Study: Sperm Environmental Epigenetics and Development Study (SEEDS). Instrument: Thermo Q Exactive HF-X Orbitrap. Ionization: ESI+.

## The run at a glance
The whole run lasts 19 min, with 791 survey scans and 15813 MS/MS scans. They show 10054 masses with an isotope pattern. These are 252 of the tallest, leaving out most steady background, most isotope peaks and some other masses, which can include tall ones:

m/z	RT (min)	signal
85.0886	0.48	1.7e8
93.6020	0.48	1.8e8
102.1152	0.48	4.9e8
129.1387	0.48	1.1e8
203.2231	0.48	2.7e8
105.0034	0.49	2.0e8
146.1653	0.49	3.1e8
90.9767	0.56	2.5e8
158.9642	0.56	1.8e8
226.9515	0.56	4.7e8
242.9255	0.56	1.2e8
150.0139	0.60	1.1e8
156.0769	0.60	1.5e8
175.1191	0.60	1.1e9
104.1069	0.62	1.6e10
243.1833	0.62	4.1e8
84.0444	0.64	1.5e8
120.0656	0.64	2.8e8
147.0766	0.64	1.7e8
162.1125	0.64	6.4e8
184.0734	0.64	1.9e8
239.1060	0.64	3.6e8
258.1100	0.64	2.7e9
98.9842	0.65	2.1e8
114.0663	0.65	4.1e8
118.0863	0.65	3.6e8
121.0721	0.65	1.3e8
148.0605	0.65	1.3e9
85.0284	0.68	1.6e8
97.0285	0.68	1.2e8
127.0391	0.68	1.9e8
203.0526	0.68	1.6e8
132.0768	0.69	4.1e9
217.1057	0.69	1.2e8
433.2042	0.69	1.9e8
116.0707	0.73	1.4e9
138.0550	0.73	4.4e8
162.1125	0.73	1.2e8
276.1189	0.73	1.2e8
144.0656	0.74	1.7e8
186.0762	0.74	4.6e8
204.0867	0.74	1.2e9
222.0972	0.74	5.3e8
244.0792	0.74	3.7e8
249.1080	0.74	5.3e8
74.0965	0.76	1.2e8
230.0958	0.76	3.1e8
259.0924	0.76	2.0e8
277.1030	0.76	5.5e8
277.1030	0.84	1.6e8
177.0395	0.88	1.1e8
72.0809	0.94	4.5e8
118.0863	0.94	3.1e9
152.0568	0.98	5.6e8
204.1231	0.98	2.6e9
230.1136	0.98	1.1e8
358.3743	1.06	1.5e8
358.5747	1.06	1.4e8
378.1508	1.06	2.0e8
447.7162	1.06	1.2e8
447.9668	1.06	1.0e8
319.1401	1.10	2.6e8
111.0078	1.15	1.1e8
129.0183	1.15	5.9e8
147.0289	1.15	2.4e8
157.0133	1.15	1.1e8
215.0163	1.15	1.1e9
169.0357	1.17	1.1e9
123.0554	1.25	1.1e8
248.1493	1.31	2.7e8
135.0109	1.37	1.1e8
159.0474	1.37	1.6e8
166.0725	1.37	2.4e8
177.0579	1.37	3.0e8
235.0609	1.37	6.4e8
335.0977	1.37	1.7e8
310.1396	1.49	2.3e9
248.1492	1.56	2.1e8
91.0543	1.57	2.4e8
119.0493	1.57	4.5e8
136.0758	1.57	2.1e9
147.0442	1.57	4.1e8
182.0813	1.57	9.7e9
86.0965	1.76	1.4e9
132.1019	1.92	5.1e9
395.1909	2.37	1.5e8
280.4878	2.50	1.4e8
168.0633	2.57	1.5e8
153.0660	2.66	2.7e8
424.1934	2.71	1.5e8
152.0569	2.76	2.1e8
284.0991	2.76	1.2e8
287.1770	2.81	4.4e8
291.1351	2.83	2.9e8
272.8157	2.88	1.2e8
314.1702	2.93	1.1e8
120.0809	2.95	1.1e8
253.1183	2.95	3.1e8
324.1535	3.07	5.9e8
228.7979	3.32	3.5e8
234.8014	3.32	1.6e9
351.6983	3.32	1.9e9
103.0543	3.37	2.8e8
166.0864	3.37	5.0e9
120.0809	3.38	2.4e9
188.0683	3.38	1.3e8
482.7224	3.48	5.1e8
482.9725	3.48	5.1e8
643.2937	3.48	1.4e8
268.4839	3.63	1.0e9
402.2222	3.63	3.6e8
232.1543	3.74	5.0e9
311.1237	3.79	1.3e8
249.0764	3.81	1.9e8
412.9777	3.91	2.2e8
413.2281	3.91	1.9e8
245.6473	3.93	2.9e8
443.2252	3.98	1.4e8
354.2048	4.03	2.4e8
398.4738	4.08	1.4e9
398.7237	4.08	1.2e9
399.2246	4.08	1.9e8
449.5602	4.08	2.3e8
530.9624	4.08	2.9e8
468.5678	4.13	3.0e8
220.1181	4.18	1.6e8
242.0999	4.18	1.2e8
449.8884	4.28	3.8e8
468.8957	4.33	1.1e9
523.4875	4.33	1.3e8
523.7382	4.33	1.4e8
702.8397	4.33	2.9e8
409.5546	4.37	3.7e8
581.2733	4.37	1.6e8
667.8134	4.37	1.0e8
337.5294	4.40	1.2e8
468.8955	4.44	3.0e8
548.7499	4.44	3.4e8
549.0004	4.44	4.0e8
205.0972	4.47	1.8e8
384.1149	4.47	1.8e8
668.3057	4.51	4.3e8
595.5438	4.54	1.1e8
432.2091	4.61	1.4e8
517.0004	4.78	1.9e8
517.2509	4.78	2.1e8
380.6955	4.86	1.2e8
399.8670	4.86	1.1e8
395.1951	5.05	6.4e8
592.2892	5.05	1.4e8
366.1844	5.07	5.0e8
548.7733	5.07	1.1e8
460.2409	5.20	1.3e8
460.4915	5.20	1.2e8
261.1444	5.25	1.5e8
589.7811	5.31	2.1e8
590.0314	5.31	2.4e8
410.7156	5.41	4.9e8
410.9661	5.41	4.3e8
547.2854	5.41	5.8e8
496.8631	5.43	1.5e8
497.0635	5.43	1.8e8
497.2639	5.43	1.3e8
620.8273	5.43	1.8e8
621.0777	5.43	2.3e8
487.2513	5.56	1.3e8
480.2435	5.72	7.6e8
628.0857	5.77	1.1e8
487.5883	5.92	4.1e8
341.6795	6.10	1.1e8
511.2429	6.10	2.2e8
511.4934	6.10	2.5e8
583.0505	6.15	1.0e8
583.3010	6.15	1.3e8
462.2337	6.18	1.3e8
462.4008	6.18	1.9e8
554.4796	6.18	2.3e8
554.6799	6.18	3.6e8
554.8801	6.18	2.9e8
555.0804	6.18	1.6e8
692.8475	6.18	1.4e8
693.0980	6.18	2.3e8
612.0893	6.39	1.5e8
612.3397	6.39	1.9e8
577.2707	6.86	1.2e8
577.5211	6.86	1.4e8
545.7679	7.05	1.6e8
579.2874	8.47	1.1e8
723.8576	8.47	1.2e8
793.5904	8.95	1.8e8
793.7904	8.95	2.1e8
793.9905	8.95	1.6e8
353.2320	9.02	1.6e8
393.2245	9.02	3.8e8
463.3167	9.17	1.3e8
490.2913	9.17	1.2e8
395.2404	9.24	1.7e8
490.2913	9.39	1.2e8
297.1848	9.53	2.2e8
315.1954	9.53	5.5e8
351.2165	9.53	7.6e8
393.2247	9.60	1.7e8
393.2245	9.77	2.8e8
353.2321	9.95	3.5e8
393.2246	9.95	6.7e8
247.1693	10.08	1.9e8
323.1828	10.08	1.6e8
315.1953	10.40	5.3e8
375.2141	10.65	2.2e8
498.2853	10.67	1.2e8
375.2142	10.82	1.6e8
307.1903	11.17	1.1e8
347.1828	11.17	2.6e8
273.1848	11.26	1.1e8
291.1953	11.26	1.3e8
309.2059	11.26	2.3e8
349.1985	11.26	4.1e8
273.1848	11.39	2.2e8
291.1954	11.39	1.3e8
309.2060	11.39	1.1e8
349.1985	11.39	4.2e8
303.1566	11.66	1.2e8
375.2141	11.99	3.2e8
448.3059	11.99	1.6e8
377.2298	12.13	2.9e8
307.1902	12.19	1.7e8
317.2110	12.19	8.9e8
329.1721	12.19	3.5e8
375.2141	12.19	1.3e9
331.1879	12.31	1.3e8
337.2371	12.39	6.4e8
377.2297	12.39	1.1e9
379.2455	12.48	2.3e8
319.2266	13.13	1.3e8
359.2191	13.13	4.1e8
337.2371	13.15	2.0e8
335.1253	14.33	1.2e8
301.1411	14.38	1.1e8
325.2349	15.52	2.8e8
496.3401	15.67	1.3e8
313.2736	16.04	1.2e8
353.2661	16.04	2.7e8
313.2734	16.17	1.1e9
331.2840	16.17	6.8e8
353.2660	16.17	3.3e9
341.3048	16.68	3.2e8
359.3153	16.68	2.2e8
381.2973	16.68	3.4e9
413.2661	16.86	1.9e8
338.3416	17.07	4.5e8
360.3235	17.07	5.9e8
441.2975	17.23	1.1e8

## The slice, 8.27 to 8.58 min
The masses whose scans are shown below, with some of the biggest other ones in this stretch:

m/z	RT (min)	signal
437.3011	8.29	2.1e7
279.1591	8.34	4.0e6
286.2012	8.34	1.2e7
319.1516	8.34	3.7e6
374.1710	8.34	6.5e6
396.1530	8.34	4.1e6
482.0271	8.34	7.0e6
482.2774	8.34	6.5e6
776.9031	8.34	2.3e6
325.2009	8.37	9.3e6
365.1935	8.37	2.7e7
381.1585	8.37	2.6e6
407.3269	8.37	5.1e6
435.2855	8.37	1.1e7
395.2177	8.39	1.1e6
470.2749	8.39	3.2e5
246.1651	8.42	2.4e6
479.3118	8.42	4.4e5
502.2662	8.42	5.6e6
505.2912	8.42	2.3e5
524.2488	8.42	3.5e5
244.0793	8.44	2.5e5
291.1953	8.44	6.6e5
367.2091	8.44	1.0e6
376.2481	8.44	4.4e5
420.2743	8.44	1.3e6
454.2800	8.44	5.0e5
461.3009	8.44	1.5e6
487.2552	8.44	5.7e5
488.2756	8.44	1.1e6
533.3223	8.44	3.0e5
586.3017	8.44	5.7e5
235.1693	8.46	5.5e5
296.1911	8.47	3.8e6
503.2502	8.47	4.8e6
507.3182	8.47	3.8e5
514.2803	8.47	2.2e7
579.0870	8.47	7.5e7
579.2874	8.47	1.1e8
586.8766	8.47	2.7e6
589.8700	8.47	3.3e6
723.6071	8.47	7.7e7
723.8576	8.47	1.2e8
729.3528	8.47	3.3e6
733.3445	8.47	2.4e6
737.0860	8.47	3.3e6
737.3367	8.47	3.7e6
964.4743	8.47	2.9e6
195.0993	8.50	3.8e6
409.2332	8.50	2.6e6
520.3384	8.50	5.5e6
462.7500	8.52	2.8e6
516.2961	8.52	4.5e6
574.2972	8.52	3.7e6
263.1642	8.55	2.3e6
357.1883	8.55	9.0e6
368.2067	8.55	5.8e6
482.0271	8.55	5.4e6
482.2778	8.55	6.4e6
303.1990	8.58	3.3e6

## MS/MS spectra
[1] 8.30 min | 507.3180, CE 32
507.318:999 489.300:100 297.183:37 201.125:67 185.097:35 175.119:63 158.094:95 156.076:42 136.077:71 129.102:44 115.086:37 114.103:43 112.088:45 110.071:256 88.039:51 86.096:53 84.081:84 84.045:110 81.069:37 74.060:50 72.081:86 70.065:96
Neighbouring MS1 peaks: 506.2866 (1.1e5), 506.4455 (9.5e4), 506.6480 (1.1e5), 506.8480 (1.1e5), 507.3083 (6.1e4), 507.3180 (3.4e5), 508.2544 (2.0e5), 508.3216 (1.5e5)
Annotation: C26H43N4O6+; most likely C26H42N4O6 as [M+H]+. No structure assigned. This scan alone may not settle the call. The spectrum may be mixed.
Peak formulas, by exact mass:
- 70.065 C4H8N+
- 72.081 C4H10N+
- 74.060 C3H8NO+
- 81.069 C6H9+
- 84.045 C4H6NO+
- 84.081 C5H10N+
- 86.096 C5H12N+
- 88.039 C3H6NO2+
- 110.071 C5H8N3+
- 112.088 C5H10N3+
- 114.103 C5H12N3+
- 115.086 C5H11N2O+
- 129.102 C6H13N2O+
- 136.077 C8H10NO+
- 175.119 C6H15N4O2+
- 185.097 C13H13O+
- 297.183 C18H23N3O+•
- 507.318 C26H43N4O6+ precursor

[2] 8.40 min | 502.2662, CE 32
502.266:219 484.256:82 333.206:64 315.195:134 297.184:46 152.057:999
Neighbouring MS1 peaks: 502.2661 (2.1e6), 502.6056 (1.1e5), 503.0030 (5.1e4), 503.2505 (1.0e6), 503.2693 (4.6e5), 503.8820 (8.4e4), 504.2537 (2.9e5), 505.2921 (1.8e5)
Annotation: Ion formula probably C25H36N5O6+.
Peak formulas, by exact mass:
- 152.057 C5H6N5O+
- 297.184 C20H25O2+
- 315.195 C20H27O3+
- 333.206 C20H29O4+
- 484.256 C25H34N5O5+ (H2O lost)
- 502.266 C25H36N5O6+ precursor
Chance of each structure for C25H35N5O6 [M+H]+:
- O=C(CCCC=CCC1C(=O)CC(O)C1C=CC(O)CCCCCO)Nc1nc2[nH]cnc2c(=O)[nH]1 (in silico), p=12%
- not listed, p=88%

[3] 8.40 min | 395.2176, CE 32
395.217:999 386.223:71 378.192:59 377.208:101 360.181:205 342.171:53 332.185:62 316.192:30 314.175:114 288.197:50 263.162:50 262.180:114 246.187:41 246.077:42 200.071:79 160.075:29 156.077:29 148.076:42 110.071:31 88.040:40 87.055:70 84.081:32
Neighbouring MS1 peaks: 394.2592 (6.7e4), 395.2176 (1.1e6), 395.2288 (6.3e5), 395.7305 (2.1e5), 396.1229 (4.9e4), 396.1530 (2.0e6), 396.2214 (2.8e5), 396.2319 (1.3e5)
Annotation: Ion formula probably C20H31N2O6+.
Peak formulas, by exact mass:
- 84.081 C5H10N+
- 87.055 C3H7N2O+
- 88.040 C3H6NO2+
- 148.076 C9H10NO+
- 160.075 C10H10NO+
- 200.071 C12H10NO2+
- 262.180 C16H24NO2+
- 288.197 C18H26NO2+
- 314.175 C19H24NO3+
- 316.192 C19H26NO3+ (CH5NO3 lost)
- 332.185 C19H26NO4+ (CH5NO2 lost)
- 342.171 C20H24NO4+ (2 H2O + NH3 lost)
- 360.181 C20H26NO5+ (H2O + NH3 lost)
- 377.208 C20H29N2O5+ (H2O lost)
- 378.192 C20H28NO6+ (NH3 lost)
- 395.217 C20H31N2O6+ precursor

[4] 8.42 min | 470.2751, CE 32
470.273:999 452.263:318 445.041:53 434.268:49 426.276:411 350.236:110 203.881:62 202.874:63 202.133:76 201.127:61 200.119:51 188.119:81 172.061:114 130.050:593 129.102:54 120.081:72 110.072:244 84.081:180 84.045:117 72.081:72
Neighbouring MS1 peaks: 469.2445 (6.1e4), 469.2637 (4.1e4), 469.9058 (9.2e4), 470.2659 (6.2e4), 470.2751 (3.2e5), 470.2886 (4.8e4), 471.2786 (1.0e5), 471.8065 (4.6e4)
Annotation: Ion formula probably C24H40NO8+. This scan alone may not settle the call.

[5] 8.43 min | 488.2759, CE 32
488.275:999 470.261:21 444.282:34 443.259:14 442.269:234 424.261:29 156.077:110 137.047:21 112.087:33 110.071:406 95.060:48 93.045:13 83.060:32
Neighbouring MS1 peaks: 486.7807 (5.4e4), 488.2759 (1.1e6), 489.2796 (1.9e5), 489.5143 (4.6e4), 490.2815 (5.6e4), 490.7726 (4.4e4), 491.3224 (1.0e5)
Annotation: Level 3: related to *NC(Cc1cnc[nH]1)C(=O)O with * = one 13:1 alkyl chain, with +C7H4O4 (+152.0110 Da). So [M+H]+ of C26H37N3O6. The link is tentative.
Peak formulas, by exact mass:
- 83.060 C4H7N2+
- 95.060 C5H7N2+
- 110.071 C5H8N3+
- 112.087 C5H10N3+
- 156.077 C6H10N3O2+
- 442.269 C25H36N3O4+ (CH2O2 lost)
- 488.275 C26H38N3O6+ precursor

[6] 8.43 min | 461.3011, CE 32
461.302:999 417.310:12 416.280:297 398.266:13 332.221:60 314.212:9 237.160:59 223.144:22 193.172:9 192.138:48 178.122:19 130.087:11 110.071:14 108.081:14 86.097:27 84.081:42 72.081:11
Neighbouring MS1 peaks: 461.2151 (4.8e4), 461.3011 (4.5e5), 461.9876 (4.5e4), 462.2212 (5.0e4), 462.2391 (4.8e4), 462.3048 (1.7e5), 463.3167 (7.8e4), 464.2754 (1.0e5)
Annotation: Ion formula probably C26H41N2O5+. This scan alone may not settle the call.
Peak formulas, by exact mass:
- 84.081 C5H10N+
- 86.097 C5H12N+
- 108.081 C7H10N+
- 178.122 C11H16NO+
- 192.138 C12H18NO+
- 223.144 C12H19N2O2+
- 237.160 C13H21N2O2+
- 416.280 C25H38NO4+ (CH3NO lost)
- 461.302 C26H41N2O5+ precursor

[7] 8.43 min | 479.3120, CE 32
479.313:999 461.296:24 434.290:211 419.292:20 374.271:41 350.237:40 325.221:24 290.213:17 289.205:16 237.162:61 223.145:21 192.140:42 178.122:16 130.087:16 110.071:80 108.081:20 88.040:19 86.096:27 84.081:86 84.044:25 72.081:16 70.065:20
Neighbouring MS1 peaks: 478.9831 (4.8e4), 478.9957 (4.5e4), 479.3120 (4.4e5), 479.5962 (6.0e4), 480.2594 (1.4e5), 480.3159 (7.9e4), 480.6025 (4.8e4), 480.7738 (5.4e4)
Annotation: The ion is C26H43N2O6+. This scan alone may not settle the call.
Peak formulas, by exact mass:
- 70.065 C4H8N+
- 72.081 C4H10N+
- 84.044 C4H6NO+
- 84.081 C5H10N+
- 86.096 C5H12N+
- 88.040 C3H6NO2+
- 108.081 C7H10N+
- 130.087 C6H12NO2+
- 178.122 C11H16NO+
- 223.145 C12H19N2O2+
- 350.237 C23H30N2O+•
- 374.271 C23H36NO3+
- 419.292 C24H39N2O4+ (C2H4O2 lost)
- 434.290 C25H40NO5+ (CH3NO lost)
- 479.313 C26H43N2O6+ precursor

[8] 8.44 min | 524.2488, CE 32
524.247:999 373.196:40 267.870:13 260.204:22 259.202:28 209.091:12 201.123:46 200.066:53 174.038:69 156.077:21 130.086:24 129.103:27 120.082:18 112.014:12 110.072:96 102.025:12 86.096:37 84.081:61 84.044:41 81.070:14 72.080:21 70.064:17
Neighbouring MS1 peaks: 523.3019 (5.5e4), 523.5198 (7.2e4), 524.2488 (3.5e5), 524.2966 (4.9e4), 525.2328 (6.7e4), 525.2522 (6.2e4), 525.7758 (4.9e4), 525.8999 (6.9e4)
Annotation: Fragments with one fitting formula: 156.077 C6H10N3O2+, 130.086 C6H12NO2+, 129.103 C6H13N2O+, 110.072 C5H8N3+, 86.096 C5H12N+, 84.081 C5H10N+, 84.044 C4H6NO+, 81.070 C6H9+, 72.080 C4H10N+. Commonly read as 110.072 (histidine immonium), 86.096 (leucine or isoleucine immonium), 84.081 (lysine or pipecolate immonium), though other structures fit.

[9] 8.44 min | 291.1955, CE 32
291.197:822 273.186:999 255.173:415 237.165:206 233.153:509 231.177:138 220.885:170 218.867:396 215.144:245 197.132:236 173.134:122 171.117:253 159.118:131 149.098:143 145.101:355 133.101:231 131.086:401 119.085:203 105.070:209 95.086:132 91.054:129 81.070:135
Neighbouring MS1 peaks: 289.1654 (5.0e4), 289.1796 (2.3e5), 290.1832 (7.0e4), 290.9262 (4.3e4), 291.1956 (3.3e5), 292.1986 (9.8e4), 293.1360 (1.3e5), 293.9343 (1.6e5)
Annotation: The ion is C18H27O3+.
Peak formulas, by exact mass:
- 81.070 C6H9+
- 91.054 C7H7+
- 95.086 C7H11+
- 105.070 C8H9+
- 119.085 C9H11+
- 131.086 C10H11+
- 133.101 C10H13+
- 145.101 C11H13+
- 159.118 C12H15+
- 171.117 C13H15+
- 173.134 C13H17+
- 197.132 C15H17+
- 215.144 C15H19O+ (C3H8O2 lost)
- 233.153 C15H21O2+ (C3H6O lost)
- 237.165 C18H21+ (3 H2O lost)
- 273.186 C18H25O2+ (H2O lost)
- 291.197 C18H27O3+ precursor

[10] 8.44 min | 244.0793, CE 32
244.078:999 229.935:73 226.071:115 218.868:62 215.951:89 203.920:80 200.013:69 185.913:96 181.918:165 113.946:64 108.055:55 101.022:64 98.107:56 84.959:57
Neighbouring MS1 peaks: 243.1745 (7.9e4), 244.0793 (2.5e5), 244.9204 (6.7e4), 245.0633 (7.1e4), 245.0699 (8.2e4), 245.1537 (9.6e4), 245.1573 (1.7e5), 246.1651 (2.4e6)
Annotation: Ion formula probably C8H15NNaO6+. This scan alone may not settle the call.

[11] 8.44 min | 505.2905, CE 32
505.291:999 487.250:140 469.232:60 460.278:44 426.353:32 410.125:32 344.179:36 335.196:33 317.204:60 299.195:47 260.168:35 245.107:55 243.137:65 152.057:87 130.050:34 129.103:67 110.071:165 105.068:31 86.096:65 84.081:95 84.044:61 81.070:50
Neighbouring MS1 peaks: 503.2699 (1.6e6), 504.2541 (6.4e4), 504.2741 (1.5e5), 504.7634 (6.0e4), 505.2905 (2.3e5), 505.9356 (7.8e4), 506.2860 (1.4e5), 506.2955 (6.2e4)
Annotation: Fragments with one fitting formula: 130.050 C5H8NO3+, 129.103 C6H13N2O+, 110.071 C5H8N3+, 86.096 C5H12N+, 84.081 C5H10N+, 84.044 C4H6NO+, 81.070 C6H9+. Commonly read as 110.071 (histidine immonium), 86.096 (leucine or isoleucine immonium), 84.081 (lysine or pipecolate immonium), though other structures fit.

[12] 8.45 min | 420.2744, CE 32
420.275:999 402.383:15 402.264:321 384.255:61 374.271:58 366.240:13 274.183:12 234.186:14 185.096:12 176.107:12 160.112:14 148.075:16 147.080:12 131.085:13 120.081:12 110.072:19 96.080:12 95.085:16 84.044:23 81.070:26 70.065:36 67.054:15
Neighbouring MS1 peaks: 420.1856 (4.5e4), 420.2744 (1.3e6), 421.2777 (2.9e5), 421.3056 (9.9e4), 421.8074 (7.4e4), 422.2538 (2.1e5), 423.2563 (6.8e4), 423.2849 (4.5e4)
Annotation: C24H38NO5+; most likely C24H37NO5 as [M+H]+. No structure assigned.
Peak formulas, by exact mass:
- 67.054 C5H7+
- 70.065 C4H8N+
- 81.070 C6H9+
- 84.044 C4H6NO+
- 95.085 C7H11+
- 131.085 C10H11+
- 148.075 C9H10NO+
- 160.112 C11H14N+
- 234.186 C15H24NO+
- 374.271 C23H36NO3+ (CH2O2 lost)
- 384.255 C24H34NO3+ (2 H2O lost)
- 402.264 C24H36NO4+ (H2O lost)
- 420.275 C24H38NO5+ precursor
Chance of each structure for C24H37NO5 [M+H]+:
- Aspochalasin E, CC1=CC2C=C(C)C(C)C3C(CC(C)C)NC(=O)C23C(=O)CC(O)C(O)C(O)CC1, p=14%
- not listed, p=86%

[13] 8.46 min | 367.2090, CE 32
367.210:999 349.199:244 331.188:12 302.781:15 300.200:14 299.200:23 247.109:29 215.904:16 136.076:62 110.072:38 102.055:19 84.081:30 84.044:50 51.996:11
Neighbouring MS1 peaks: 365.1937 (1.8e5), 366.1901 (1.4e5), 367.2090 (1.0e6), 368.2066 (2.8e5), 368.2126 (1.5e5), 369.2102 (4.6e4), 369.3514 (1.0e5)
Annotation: Tentative formulas, best first: C16H27N6O4+ 0.71. If right, neutral C16H26N6O4, [M+H]+. Under C16H27N6O4+: peaks explained: 349.199 C16H25N6O3+, 331.188 C16H23N6O2+, 136.076 C8H10NO+, 110.072 C5H8N3+, 102.055 C4H8NO2+, 84.081 C5H10N+, 84.044 C4H6NO+. Losses from the precursor: H2O to 349.199.

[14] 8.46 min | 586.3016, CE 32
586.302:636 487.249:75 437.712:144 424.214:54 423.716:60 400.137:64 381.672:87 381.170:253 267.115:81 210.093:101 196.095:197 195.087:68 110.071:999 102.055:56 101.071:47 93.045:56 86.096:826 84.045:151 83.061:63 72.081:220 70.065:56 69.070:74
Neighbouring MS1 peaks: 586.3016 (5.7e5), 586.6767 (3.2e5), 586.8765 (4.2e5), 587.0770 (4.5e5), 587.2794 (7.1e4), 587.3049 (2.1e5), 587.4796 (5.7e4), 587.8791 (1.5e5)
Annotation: Fragments with one fitting formula: 110.071 C5H8N3+, 102.055 C4H8NO2+, 93.045 C5H5N2+, 86.096 C5H12N+, 84.045 C4H6NO+, 83.061 C4H7N2+, 72.081 C4H10N+, 70.065 C4H8N+, 69.070 C5H9+. Commonly read as 110.071 (histidine immonium), 86.096 (leucine or isoleucine immonium), 84.045 (glutamate or glutamine fragment), though other structures fit. The spectrum may be mixed.

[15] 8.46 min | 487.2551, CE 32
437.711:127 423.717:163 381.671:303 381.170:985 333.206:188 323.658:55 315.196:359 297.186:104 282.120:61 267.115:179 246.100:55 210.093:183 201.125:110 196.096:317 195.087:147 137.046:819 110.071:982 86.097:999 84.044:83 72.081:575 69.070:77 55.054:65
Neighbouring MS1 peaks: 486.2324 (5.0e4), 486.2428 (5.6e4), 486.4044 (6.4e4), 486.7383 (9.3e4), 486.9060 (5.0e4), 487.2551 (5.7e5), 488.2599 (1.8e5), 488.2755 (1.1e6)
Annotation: Tentative formulas, best first: C25H35N4O6+ 0.17. Fragments with one fitting formula: 137.046 C5H5N4O+, 110.071 C5H8N3+, 86.097 C5H12N+, 84.044 C4H6NO+, 72.081 C4H10N+, 69.070 C5H9+, 55.054 C4H7+. Commonly read as 110.071 (histidine immonium), 86.097 (leucine or isoleucine immonium), though other structures fit.

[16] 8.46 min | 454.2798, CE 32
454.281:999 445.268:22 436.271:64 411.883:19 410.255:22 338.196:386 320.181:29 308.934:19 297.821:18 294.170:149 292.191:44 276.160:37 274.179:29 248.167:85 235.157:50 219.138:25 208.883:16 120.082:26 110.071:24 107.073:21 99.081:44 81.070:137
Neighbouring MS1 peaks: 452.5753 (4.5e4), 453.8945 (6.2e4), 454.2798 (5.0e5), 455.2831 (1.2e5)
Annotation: Ion formula probably C24H40NO7+.
Peak formulas, by exact mass:
- 81.070 C6H9+
- 99.081 C6H11O+
- 219.138 C14H19O2+
- 235.157 C14H21NO2+•
- 276.160 C16H22NO3+
- 292.191 C17H26NO3+
- 294.170 C16H24NO4+
- 338.196 C18H28NO5+
- 410.255 C22H36NO6+ (C2H4O lost)
- 436.271 C24H38NO6+ (H2O lost)
- 454.281 C24H40NO7+ precursor

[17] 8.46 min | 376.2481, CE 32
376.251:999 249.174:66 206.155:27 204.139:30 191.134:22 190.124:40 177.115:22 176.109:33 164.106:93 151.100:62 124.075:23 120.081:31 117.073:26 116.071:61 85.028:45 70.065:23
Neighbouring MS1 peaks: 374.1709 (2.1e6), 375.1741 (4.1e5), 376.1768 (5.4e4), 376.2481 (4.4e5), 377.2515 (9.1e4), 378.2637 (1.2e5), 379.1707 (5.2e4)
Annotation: The ion is C22H34NO4+. This scan alone may not settle the call.
Peak formulas, by exact mass:
- 70.065 C4H8N+
- 85.028 C4H5O2+
- 116.071 C5H10NO2+
- 120.081 C8H10N+
- 124.075 C7H10NO+
- 151.100 C9H13NO+•
- 190.124 C12H16NO+
- 204.139 C13H18NO+
- 376.251 C22H34NO4+ precursor

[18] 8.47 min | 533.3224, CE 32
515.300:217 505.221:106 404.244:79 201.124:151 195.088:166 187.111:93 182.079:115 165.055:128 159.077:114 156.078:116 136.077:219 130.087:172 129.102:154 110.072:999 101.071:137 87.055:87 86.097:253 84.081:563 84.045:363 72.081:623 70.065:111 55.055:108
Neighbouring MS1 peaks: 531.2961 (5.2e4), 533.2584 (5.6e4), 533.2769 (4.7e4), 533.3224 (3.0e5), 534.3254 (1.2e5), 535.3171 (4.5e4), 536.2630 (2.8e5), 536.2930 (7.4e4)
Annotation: Ion formula probably C29H45N2O7+. This ion alone may not settle the call.
Peak formulas, by exact mass:
- 55.055 C4H7+
- 70.065 C4H8N+
- 72.081 C4H10N+
- 84.045 C4H6NO+
- 84.081 C5H10N+
- 86.097 C5H12N+
- 87.055 C3H7N2O+
- 101.071 C4H9N2O+
- 129.102 C6H13N2O+
- 130.087 C6H12NO2+
- 159.077 C6H11N2O3+
- 165.055 C9H9O3+
- 187.111 C13H15O+
- 201.124 C9H17N2O3+
- 404.244 C23H34NO5+

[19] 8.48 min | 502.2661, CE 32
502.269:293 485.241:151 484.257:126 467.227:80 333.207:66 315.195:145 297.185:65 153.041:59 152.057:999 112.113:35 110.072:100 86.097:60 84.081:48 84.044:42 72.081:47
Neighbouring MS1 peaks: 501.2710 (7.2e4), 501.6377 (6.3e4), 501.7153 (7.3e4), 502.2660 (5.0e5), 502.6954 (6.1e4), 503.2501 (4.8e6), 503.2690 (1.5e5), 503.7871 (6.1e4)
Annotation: Ion formula probably C25H36N5O6+.
Peak formulas, by exact mass:
- 72.081 C4H10N+
- 84.044 C4H6NO+
- 84.081 C5H10N+
- 86.097 C5H12N+
- 110.072 C5H8N3+
- 152.057 C5H6N5O+
- 153.041 C5H5N4O2+
- 297.185 C20H25O2+
- 315.195 C20H27O3+
- 484.257 C25H34N5O5+ (H2O lost)
- 485.241 C25H33N4O6+ (NH3 lost)
- 502.269 C25H36N5O6+ precursor
Chance of each structure for C25H35N5O6 [M+H]+:
- O=C(CCCC=CCC1C(=O)CC(O)C1C=CC(O)CCCCCO)Nc1nc2[nH]cnc2c(=O)[nH]1 (in silico), p=12%
- not listed, p=88%

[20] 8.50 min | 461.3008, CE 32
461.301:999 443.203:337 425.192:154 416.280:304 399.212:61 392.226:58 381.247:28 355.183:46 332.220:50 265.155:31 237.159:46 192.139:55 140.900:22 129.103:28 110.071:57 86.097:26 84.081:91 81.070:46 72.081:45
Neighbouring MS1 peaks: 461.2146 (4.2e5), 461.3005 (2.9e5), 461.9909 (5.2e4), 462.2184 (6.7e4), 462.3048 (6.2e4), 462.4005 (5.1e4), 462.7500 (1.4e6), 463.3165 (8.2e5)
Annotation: Ion formula probably C26H41N2O5+. This scan alone may not settle the call. The spectrum may be mixed.

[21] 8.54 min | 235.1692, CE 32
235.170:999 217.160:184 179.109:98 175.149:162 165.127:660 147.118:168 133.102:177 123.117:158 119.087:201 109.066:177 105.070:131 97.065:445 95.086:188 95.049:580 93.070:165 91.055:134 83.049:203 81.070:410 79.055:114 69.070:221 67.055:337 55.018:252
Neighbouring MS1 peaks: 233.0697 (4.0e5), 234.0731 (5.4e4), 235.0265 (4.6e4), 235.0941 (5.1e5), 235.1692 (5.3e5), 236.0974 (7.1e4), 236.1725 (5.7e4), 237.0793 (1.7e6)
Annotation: The ion is C15H23O2+.
Peak formulas, by exact mass:
- 55.018 C3H3O+
- 67.055 C5H7+
- 69.070 C5H9+
- 79.055 C6H7+
- 81.070 C6H9+
- 83.049 C5H7O+
- 91.055 C7H7+
- 93.070 C7H9+
- 95.049 C6H7O+
- 95.086 C7H11+
- 97.065 C6H9O+
- 105.070 C8H9+
- 109.066 C7H9O+
- 123.117 C9H15+
- 133.102 C10H13+
- 147.118 C11H15+ (C4H8O2 lost)
- 165.127 C11H17O+ (C4H6O lost)
- 175.149 C13H19+ (C2H4O2 lost)
- 235.170 C15H23O2+ precursor

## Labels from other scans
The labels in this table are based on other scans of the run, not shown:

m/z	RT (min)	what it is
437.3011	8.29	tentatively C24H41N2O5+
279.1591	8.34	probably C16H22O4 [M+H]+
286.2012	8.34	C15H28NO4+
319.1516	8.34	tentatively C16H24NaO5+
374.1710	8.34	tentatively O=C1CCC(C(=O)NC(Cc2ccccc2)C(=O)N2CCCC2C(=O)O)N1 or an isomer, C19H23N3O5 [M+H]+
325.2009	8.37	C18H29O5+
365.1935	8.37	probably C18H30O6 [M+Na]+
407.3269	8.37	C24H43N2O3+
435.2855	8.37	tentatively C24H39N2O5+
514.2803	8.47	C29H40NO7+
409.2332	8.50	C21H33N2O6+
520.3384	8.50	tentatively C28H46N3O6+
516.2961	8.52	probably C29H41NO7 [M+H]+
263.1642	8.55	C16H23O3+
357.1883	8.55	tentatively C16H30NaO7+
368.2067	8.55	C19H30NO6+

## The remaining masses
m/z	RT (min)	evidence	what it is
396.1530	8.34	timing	probably [M+Na]+ of the molecule that gives 374.1710 (C19H23N3O5)
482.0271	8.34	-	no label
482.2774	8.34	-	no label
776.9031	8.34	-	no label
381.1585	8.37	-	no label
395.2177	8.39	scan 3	tentatively C20H31N2O6+
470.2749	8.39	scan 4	tentatively C24H40NO8+
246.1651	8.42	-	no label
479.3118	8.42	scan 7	probably C26H43N2O6+
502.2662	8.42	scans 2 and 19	tentatively C25H36N5O6+
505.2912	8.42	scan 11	no label
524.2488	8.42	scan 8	no label
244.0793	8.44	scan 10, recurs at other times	tentatively C8H15NNaO6+ (perhaps background, or a peak's tail)
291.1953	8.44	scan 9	C18H27O3+
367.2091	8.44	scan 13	no label
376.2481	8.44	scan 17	probably C22H34NO4+
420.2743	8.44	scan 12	probably C24H37NO5 [M+H]+
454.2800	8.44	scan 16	tentatively C24H40NO7+
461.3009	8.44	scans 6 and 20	tentatively C26H41N2O5+
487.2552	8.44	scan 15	no label
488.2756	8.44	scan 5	probably C26H37N3O6 [M+H]+
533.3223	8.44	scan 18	tentatively C29H45N2O7+
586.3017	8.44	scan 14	no label
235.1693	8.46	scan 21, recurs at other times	C15H23O2+ (perhaps background, or a peak's tail)
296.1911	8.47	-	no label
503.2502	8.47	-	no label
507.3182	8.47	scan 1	probably C26H42N4O6 [M+H]+ (the spectrum may be mixed)
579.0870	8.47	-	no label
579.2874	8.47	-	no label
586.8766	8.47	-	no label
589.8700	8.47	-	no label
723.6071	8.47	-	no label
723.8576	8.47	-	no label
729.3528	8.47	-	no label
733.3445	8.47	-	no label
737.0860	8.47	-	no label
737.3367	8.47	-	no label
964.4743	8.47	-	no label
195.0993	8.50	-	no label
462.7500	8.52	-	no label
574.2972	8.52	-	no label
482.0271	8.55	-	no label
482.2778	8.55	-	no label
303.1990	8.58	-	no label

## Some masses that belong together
- At 8.34 min, 2 masses probably come from one molecule, tentatively O=C1CCC(C(=O)NC(Cc2ccccc2)C(=O)N2CCCC2C(=O)O)N1 or an isomer (C19H23N3O5): 374.1710 [M+H]+ and 396.1530 [M+Na]+.